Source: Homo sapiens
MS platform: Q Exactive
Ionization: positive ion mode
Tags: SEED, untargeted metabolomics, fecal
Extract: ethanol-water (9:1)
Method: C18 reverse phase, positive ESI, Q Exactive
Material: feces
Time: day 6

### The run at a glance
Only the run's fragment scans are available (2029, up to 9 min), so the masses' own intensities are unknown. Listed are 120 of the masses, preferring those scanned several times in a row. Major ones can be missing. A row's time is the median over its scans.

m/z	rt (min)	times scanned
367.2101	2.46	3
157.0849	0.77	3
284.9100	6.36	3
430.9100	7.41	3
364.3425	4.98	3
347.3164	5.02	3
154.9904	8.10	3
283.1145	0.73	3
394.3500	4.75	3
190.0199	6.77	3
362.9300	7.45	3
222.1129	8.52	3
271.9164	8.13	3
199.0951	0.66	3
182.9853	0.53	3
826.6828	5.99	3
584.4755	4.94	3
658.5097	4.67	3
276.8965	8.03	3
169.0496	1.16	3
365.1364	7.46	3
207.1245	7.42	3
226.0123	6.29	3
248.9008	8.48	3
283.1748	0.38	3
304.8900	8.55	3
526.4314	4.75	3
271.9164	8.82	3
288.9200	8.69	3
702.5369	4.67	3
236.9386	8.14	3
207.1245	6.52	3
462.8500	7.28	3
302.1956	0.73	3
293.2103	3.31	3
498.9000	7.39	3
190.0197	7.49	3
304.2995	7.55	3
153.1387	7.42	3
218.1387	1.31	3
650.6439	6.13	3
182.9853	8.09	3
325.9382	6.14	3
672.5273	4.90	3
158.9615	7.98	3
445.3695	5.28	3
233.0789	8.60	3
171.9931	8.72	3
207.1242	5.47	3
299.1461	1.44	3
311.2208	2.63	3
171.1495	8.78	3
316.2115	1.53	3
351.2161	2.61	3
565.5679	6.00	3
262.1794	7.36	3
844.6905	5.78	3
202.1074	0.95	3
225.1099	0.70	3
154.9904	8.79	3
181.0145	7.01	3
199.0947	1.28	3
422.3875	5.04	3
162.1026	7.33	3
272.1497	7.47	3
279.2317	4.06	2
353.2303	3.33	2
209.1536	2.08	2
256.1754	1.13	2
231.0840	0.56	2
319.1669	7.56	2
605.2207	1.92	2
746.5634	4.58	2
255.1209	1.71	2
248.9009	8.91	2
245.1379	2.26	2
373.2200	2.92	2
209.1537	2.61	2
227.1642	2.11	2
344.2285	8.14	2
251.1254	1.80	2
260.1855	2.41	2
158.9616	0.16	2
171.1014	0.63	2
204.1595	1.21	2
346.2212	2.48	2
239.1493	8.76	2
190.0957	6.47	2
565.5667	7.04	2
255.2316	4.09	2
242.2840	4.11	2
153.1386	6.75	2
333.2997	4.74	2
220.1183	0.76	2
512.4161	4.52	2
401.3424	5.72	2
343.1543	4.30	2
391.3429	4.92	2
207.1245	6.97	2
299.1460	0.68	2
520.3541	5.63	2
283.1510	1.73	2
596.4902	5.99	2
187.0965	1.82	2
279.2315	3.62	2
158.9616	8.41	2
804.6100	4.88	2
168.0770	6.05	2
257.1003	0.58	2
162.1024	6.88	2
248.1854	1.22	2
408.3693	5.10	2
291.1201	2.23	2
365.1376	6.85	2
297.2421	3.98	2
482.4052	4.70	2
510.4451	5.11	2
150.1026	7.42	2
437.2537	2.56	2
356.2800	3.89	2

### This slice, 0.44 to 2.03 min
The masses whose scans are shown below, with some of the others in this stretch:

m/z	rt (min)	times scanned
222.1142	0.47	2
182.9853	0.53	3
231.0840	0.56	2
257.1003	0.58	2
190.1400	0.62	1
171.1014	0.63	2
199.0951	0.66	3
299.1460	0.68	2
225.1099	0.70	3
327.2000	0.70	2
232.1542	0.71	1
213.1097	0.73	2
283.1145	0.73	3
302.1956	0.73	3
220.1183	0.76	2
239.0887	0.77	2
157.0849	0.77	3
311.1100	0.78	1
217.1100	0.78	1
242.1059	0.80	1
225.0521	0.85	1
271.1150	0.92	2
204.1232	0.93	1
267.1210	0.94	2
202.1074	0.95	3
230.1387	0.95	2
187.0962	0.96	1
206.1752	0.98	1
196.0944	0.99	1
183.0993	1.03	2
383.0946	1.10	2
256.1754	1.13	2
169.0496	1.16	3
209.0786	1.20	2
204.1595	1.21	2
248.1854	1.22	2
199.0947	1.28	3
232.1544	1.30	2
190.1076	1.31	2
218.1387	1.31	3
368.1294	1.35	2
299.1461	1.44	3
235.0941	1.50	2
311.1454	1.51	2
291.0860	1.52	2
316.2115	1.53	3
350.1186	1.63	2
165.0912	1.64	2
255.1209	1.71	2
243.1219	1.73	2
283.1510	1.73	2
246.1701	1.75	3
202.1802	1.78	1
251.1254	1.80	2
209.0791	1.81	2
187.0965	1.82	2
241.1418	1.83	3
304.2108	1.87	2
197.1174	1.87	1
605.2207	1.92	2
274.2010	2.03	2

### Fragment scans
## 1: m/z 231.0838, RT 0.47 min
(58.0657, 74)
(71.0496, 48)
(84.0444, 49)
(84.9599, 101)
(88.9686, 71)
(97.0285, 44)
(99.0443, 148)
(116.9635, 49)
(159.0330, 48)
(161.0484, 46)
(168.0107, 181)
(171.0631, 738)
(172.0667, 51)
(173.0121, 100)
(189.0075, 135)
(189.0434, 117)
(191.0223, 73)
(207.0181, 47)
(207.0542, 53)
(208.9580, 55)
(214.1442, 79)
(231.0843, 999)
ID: Likely formula C8H16O6 ([M+Na]+, ion C8H16NaO6+). Estimated probability 0.94.
Peaks:
  231.0843 precursor
  171.0631 C6H12NaO4+
  99.0443 C5H7O2+
  97.0285 C5H5O2+
  71.0496 C4H7O+

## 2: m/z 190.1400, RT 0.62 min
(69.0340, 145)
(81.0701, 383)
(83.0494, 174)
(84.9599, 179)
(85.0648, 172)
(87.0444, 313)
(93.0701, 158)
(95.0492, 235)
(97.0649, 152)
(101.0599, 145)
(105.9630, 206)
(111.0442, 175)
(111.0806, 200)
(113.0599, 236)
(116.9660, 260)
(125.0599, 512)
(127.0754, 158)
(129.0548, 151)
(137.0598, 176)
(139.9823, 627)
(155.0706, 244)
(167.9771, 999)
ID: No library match. Formula: undetermined.

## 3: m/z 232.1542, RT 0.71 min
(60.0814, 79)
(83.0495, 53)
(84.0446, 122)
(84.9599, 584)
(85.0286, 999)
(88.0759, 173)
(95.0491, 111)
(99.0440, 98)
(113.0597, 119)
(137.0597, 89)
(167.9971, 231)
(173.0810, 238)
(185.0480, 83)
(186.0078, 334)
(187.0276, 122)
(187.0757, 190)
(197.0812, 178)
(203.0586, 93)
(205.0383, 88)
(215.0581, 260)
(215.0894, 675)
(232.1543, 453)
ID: Level 3: CAR 4:0 | C11H21NO4 | [M+H]+.
Peaks:
  232.1543 precursor
  173.0810 C8H13O4+
  137.0597 C8H9O2+
  113.0597 C6H9O2+
  99.0440 C5H7O2+
  95.0491 C6H7O+
  88.0759 C4H10NO+
  85.0286 C4H5O2+
  84.0446 C4H6NO+
  83.0495 C5H7O+
  60.0814 C3H10N+

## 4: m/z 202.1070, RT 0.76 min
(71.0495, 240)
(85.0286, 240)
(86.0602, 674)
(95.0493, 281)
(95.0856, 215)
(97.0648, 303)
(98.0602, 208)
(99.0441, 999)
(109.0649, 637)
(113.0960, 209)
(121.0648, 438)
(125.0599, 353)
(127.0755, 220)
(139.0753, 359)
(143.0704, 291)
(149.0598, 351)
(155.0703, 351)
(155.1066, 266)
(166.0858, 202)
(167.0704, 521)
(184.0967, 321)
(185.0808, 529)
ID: The ion is C9H16NO4+. Estimated probability 1.00.
Peaks:
  185.0808 C9H13O4+
  184.0967 C9H14NO3+
  167.0704 C9H11O3+
  166.0858 C9H12NO2+
  155.0703 C8H11O3+
  149.0598 C9H9O2+
  143.0704 C7H11O3+
  139.0753 C8H11O2+
  127.0755 C7H11O2+
  125.0599 C7H9O2+
  121.0648 C8H9O+
  113.0960 C7H13O+
  109.0649 C7H9O+
  99.0441 C5H7O2+
  98.0602 C5H8NO+
  97.0648 C6H9O+
  95.0856 C7H11+
  95.0493 C6H7O+
  86.0602 C4H8NO+
  85.0286 C4H5O2+
  71.0495 C4H7O+

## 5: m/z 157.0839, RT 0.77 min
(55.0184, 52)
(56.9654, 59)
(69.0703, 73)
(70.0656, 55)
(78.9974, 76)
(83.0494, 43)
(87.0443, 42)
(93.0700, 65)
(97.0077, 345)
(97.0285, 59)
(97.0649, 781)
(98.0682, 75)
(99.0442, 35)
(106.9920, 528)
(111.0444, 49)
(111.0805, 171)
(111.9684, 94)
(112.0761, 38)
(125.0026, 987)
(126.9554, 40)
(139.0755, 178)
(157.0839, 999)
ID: Best ion formula, uncertain: C6H14NaO3+. A better scan would help confirm this.

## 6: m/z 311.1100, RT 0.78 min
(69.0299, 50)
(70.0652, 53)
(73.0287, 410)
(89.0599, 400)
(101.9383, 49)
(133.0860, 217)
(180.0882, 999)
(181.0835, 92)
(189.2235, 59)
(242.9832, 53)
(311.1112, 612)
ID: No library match. Formula: undetermined. By mass alone: 89.0599 C4H9O2+, 73.0287 C3H5O2+, 70.0652 C4H8N+. Commonly read as 89.0599 (polyethylene glycol unit), though other structures fit.

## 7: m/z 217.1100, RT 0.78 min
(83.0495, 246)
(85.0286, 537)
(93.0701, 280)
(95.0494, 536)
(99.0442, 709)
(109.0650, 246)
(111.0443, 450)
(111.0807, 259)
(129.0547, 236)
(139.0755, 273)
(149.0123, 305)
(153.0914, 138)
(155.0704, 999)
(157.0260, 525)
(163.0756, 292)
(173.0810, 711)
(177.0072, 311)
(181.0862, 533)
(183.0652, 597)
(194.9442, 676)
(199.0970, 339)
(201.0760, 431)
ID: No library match. Formula: undetermined. By mass alone: 93.0701 C7H9+, 83.0495 C5H7O+.

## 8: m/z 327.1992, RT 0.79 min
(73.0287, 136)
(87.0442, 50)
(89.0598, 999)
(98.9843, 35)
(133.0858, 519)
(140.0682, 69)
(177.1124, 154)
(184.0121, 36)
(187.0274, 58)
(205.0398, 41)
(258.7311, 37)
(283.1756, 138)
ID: Tentatively heptaethylene glycol, OCCOCCOCCOCCOCCOCCOCCO (C14H30O8, [M+H]+). Estimated probability 0.59. Class: Organooxygen compounds.
Chance of each structure for C14H30O8 [M+H]+:
  heptaethylene glycol, OCCOCCOCCOCCOCCOCCOCCO (0.59)
  not listed (0.41)
Peaks:
  283.1756 C12H27O7+
  177.1124 C8H17O4+
  133.0858 C6H13O3+
  89.0598 C4H9O2+
  87.0442 C4H7O2+
  73.0287 C3H5O2+

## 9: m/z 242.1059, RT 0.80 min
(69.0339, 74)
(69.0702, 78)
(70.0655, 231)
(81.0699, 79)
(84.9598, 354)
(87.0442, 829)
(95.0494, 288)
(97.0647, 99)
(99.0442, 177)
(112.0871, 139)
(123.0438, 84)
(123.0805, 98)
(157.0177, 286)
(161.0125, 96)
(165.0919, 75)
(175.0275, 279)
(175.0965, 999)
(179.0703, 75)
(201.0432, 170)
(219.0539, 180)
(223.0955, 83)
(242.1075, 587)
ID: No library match. Formula: undetermined. By mass alone: 81.0699 C6H9+, 70.0655 C4H8N+, 69.0702 C5H9+, 69.0339 C4H5O+. Commonly read as 70.0655 (proline immonium), though other structures fit.

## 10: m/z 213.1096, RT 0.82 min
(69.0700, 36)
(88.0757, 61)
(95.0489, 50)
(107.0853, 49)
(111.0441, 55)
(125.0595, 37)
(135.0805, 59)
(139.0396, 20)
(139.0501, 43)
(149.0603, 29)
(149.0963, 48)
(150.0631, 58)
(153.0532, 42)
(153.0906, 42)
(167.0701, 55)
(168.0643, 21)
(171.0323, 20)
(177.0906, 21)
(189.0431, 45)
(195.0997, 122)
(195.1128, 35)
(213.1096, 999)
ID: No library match. Formula: undetermined. Neutral losses: H2O to 195.0997. By mass alone: 139.0501 C6H7N2O2+, 139.0396 C7H7O3+, 88.0757 C4H10NO+, 69.0700 C5H9+.

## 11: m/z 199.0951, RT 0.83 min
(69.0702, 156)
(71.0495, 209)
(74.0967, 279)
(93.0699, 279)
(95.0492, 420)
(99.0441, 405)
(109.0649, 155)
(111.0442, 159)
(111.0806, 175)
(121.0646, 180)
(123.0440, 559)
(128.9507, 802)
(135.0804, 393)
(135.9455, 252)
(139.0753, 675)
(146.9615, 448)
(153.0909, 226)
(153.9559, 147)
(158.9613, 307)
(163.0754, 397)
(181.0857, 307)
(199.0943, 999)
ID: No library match. Formula: undetermined. Neutral losses: H2O to 181.0857, CH2O2 to 153.0909. By mass alone: 93.0699 C7H9+, 69.0702 C5H9+.

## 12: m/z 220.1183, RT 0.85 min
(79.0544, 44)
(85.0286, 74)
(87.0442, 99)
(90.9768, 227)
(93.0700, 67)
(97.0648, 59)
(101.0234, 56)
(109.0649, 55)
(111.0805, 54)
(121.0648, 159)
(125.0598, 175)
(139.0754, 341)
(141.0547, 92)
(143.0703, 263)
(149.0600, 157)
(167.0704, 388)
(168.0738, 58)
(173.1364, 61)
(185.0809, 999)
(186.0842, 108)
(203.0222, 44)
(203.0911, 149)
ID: Likely formula C9H14O5 ([M+NH4]+, ion C9H18NO5+). Estimated probability 0.99.
Peaks:
  203.0911 C9H15O5+
  185.0809 C9H13O4+
  167.0704 C9H11O3+
  149.0600 C9H9O2+
  143.0703 C7H11O3+
  141.0547 C7H9O3+
  139.0754 C8H11O2+
  125.0598 C7H9O2+
  121.0648 C8H9O+
  111.0805 C7H11O+
  109.0649 C7H9O+
  101.0234 C4H5O3+
  97.0648 C6H9O+
  93.0700 C7H9+
  87.0442 C4H7O2+
  85.0286 C4H5O2+
  79.0544 C6H7+

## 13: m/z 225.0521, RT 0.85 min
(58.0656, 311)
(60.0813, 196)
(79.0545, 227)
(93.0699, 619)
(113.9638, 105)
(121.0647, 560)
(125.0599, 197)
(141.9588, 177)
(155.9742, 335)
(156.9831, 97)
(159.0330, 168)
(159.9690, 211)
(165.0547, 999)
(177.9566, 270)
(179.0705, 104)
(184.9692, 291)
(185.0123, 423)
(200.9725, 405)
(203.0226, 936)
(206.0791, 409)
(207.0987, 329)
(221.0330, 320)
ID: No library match. Formula: undetermined. By mass alone: 79.0545 C6H7+, 58.0656 C3H8N+.

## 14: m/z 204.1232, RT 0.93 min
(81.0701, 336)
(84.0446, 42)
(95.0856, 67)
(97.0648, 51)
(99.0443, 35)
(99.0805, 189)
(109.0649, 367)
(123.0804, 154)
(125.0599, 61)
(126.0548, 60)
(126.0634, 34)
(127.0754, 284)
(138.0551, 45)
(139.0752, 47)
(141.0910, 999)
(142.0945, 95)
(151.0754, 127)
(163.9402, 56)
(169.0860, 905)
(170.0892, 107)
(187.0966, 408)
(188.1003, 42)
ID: Likely formula C9H14O4 ([M+NH4]+, ion C9H18NO4+). Estimated probability 0.99.
Peaks:
  187.0966 C9H15O4+
  169.0860 C9H13O3+
  151.0754 C9H11O2+
  141.0910 C8H13O2+
  139.0752 C8H11O2+
  127.0754 C7H11O2+
  125.0599 C7H9O2+
  123.0804 C8H11O+
  109.0649 C7H9O+
  99.0805 C6H11O+
  97.0648 C6H9O+
  95.0856 C7H11+
  81.0701 C6H9+

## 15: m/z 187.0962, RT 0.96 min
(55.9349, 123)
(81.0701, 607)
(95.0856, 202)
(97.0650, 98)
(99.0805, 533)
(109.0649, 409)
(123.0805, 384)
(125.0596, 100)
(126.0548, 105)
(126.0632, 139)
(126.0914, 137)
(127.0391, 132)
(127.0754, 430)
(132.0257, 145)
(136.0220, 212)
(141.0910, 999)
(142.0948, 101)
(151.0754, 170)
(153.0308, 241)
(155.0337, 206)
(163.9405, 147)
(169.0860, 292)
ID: Elutes with scan 14, and together they fit one molecule, C9H14O4, as [M+NH4]+ there and [M+H]+ here. That would make the ion C9H15O4+.
Peaks:
  169.0860 C9H13O3+
  151.0754 C9H11O2+
  141.0910 C8H13O2+
  127.0754 C7H11O2+
  127.0391 C6H7O3+
  125.0596 C7H9O2+
  123.0805 C8H11O+
  109.0649 C7H9O+
  99.0805 C6H11O+
  97.0650 C6H9O+
  95.0856 C7H11+
  81.0701 C6H9+

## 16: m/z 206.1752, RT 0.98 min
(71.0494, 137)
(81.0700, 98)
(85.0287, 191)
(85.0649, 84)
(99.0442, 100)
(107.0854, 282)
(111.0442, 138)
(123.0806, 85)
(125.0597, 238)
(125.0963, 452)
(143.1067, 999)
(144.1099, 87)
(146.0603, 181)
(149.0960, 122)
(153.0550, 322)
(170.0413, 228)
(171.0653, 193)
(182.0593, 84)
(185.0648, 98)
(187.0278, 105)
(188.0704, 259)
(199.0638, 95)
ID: Likely formula C10H20O3 ([M+NH4]+, ion C10H24NO3+). Estimated probability 0.96.
Peaks:
  143.1067 C8H15O2+
  125.0963 C8H13O+
  107.0854 C8H11+
  99.0442 C5H7O2+
  85.0649 C5H9O+
  85.0287 C4H5O2+
  81.0700 C6H9+
  71.0494 C4H7O+

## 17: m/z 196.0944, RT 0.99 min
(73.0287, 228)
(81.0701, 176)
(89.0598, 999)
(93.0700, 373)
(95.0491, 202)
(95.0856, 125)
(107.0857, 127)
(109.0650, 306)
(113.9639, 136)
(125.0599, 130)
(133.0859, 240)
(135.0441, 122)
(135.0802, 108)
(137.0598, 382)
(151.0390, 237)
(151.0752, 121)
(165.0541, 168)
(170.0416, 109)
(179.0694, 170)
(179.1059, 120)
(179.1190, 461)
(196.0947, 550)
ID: The ion is C8H15NNaO3+. Another ion of the same compound would help confirm this. Estimated probability 0.97.
Peaks:
  196.0947 precursor
  137.0598 C8H9O2+
  133.0859 C6H13O3+
  125.0599 C7H9O2+
  109.0650 C7H9O+
  107.0857 C8H11+
  95.0856 C7H11+
  95.0491 C6H7O+
  93.0700 C7H9+
  89.0598 C4H9O2+
  81.0701 C6H9+
  73.0287 C3H5O2+

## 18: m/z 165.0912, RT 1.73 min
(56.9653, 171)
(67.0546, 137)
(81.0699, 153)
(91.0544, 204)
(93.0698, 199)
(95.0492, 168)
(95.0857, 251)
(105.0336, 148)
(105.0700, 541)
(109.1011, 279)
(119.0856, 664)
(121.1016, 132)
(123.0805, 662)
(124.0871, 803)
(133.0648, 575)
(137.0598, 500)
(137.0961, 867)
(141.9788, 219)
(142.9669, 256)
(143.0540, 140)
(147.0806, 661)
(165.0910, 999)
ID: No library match. Formula: undetermined. Neutral losses: H2O to 147.0806, CO to 137.0961, C2H2O to 123.0805, CH2O2 to 119.0856. By mass alone: 121.1016 C9H13+, 119.0856 C9H11+, 109.1011 C8H13+, 105.0700 C8H9+, 95.0857 C7H11+, 93.0698 C7H9+, 91.0544 C7H7+, 81.0699 C6H9+, 67.0546 C5H7+. Commonly read as 91.0544 (benzyl or tropylium), though other structures fit.

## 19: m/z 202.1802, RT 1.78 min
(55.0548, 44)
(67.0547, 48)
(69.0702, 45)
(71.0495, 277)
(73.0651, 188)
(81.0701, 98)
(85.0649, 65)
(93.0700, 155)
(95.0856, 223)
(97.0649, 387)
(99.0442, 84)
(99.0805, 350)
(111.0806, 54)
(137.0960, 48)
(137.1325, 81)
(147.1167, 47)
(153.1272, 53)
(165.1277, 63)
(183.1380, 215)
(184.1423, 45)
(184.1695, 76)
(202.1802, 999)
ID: The ion is C11H24NO2+. Estimated probability 1.00.
Peaks:
  202.1802 precursor
  184.1695 C11H22NO+
  153.1272 C10H17O+
  137.1325 C10H17+
  111.0806 C7H11O+
  99.0805 C6H11O+
  99.0442 C5H7O2+
  97.0649 C6H9O+
  95.0856 C7H11+
  93.0700 C7H9+
  85.0649 C5H9O+
  81.0701 C6H9+
  73.0651 C4H9O+
  71.0495 C4H7O+
  69.0702 C5H9+
  67.0547 C5H7+
  55.0548 C4H7+

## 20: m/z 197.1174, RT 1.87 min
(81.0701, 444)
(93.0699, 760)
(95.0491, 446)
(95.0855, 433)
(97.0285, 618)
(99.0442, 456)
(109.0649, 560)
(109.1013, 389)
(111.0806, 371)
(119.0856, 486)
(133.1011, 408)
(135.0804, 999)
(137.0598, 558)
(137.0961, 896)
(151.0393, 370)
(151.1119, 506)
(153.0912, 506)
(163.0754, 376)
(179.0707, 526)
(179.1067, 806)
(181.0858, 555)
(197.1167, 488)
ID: The ion is C11H17O3+. Estimated probability 1.00.
Peaks:
  197.1167 precursor
  181.0858 C10H13O3+
  179.1067 C11H15O2+
  163.0754 C10H11O2+
  153.0912 C9H13O2+
  151.1119 C10H15O+
  137.0961 C9H13O+
  137.0598 C8H9O2+
  135.0804 C9H11O+
  133.1011 C10H13+
  119.0856 C9H11+
  111.0806 C7H11O+
  109.1013 C8H13+
  109.0649 C7H9O+
  99.0442 C5H7O2+
  97.0285 C5H5O2+
  95.0855 C7H11+
  95.0491 C6H7O+
  93.0699 C7H9+
  81.0701 C6H9+

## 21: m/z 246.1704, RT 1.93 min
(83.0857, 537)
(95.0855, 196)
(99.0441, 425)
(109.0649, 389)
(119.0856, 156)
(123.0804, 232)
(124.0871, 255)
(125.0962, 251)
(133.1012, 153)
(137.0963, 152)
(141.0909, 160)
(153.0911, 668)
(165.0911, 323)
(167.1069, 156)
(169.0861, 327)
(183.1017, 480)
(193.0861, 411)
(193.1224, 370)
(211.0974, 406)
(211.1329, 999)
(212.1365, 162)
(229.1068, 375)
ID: Likely formula C12H20O4 ([M+NH4]+, ion C12H24NO4+). Estimated probability 0.99.
Chance of each structure for C12H20O4 [M+NH4]+:
  CC(=O)CCC(=O)CCCCCCC(=O)O (in silico) (0.06)
  3-(5,6-dihydroxyheptyl)-4-methyl-2H-furan-5-one, CC1=C(CCCCC(O)C(C)O)COC1=O (0.04)
  not listed (0.90)
Peaks:
  211.1329 C12H19O3+
  193.1224 C12H17O2+
  183.1017 C10H15O3+
  169.0861 C9H13O3+
  167.1069 C10H15O2+
  165.0911 C10H13O2+
  153.0911 C9H13O2+
  141.0909 C8H13O2+
  137.0963 C9H13O+
  133.1012 C10H13+
  125.0962 C8H13O+
  123.0804 C8H11O+
  119.0856 C9H11+
  109.0649 C7H9O+
  99.0441 C5H7O2+
  95.0855 C7H11+
  83.0857 C6H11+

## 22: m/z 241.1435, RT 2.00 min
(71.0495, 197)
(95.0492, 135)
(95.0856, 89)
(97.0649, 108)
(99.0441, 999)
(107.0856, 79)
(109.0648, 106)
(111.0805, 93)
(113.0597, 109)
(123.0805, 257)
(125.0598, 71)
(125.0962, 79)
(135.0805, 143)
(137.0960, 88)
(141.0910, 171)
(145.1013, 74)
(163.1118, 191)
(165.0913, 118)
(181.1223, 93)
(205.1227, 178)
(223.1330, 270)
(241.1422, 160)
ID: The ion is C13H21O4+. Estimated probability 0.99.
Peaks:
  241.1422 precursor
  223.1330 C13H19O3+
  205.1227 C13H17O2+
  181.1223 C11H17O2+
  165.0913 C10H13O2+
  163.1118 C11H15O+
  145.1013 C11H13+
  141.0910 C8H13O2+
  137.0960 C9H13O+
  135.0805 C9H11O+
  125.0962 C8H13O+
  125.0598 C7H9O2+
  123.0805 C8H11O+
  113.0597 C6H9O2+
  111.0805 C7H11O+
  109.0648 C7H9O+
  107.0856 C8H11+
  99.0441 C5H7O2+
  97.0649 C6H9O+
  95.0856 C7H11+
  95.0492 C6H7O+
  71.0495 C4H7O+

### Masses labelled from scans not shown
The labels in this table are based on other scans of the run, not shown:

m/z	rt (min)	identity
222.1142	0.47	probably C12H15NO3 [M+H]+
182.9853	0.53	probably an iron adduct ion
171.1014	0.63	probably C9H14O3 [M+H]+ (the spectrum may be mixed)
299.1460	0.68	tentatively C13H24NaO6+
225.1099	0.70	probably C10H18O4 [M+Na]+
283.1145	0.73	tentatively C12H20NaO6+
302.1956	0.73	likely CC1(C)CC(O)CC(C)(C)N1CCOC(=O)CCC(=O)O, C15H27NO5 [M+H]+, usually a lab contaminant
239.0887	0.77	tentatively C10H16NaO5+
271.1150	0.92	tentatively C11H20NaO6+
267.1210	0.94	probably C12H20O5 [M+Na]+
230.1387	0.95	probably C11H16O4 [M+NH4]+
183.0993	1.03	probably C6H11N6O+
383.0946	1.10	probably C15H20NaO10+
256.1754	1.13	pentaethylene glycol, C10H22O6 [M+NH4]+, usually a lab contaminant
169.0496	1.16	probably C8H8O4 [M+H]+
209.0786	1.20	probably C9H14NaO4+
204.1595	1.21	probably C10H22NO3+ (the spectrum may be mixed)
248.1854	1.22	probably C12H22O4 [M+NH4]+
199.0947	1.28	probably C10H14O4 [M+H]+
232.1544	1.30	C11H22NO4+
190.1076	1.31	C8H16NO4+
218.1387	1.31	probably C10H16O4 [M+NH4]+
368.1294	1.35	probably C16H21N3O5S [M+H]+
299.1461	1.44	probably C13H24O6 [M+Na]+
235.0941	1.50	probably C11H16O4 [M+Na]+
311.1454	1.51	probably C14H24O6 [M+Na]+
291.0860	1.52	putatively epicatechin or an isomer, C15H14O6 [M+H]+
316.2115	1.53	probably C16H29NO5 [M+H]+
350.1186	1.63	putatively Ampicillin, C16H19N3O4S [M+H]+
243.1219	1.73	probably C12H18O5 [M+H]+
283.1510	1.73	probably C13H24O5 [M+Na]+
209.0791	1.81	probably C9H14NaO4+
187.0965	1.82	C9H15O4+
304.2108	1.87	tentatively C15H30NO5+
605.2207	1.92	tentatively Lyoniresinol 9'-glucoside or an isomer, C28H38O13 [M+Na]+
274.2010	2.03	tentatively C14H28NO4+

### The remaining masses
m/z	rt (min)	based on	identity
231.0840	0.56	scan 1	probably C8H16O6 [M+Na]+
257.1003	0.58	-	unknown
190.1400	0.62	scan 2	unknown
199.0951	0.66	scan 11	unknown
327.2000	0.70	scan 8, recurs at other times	tentatively heptaethylene glycol, C14H30O8 [M+H]+, usually a lab contaminant (perhaps background, or a peak's tail)
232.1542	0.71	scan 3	CAR 4:0, C11H21NO4 [M+H]+
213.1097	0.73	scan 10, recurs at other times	unknown (perhaps background, or a peak's tail)
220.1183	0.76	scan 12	probably C9H14O5 [M+NH4]+
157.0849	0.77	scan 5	tentatively C6H14NaO3+
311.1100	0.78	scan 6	unknown
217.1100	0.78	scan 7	unknown
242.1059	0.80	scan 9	unknown
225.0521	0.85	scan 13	unknown
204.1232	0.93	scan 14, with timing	probably [M+NH4]+ of the molecule that gives 187.0962 (C9H14O4)
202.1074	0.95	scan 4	C9H16NO4+
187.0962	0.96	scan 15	probably C9H14O4 [M+H]+
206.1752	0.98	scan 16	probably C10H20O3 [M+NH4]+
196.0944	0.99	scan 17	probably C8H15NNaO3+
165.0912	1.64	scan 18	unknown
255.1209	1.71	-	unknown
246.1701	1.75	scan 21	probably C12H20O4 [M+NH4]+
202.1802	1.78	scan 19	C11H24NO2+
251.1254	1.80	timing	probably [M+Na]+ of the molecule that gives 246.1701 (C12H20O4)
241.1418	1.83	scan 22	C13H21O4+
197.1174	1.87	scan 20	C11H17O3+

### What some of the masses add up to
- At 0.96 min, 2 masses probably come from one molecule, C9H14O4: 187.0962 [M+H]+ and 204.1232 [M+NH4]+.
- At 1.75 min, 2 masses probably come from one molecule, C12H20O4: 246.1701 [M+NH4]+ and 251.1254 [M+Na]+.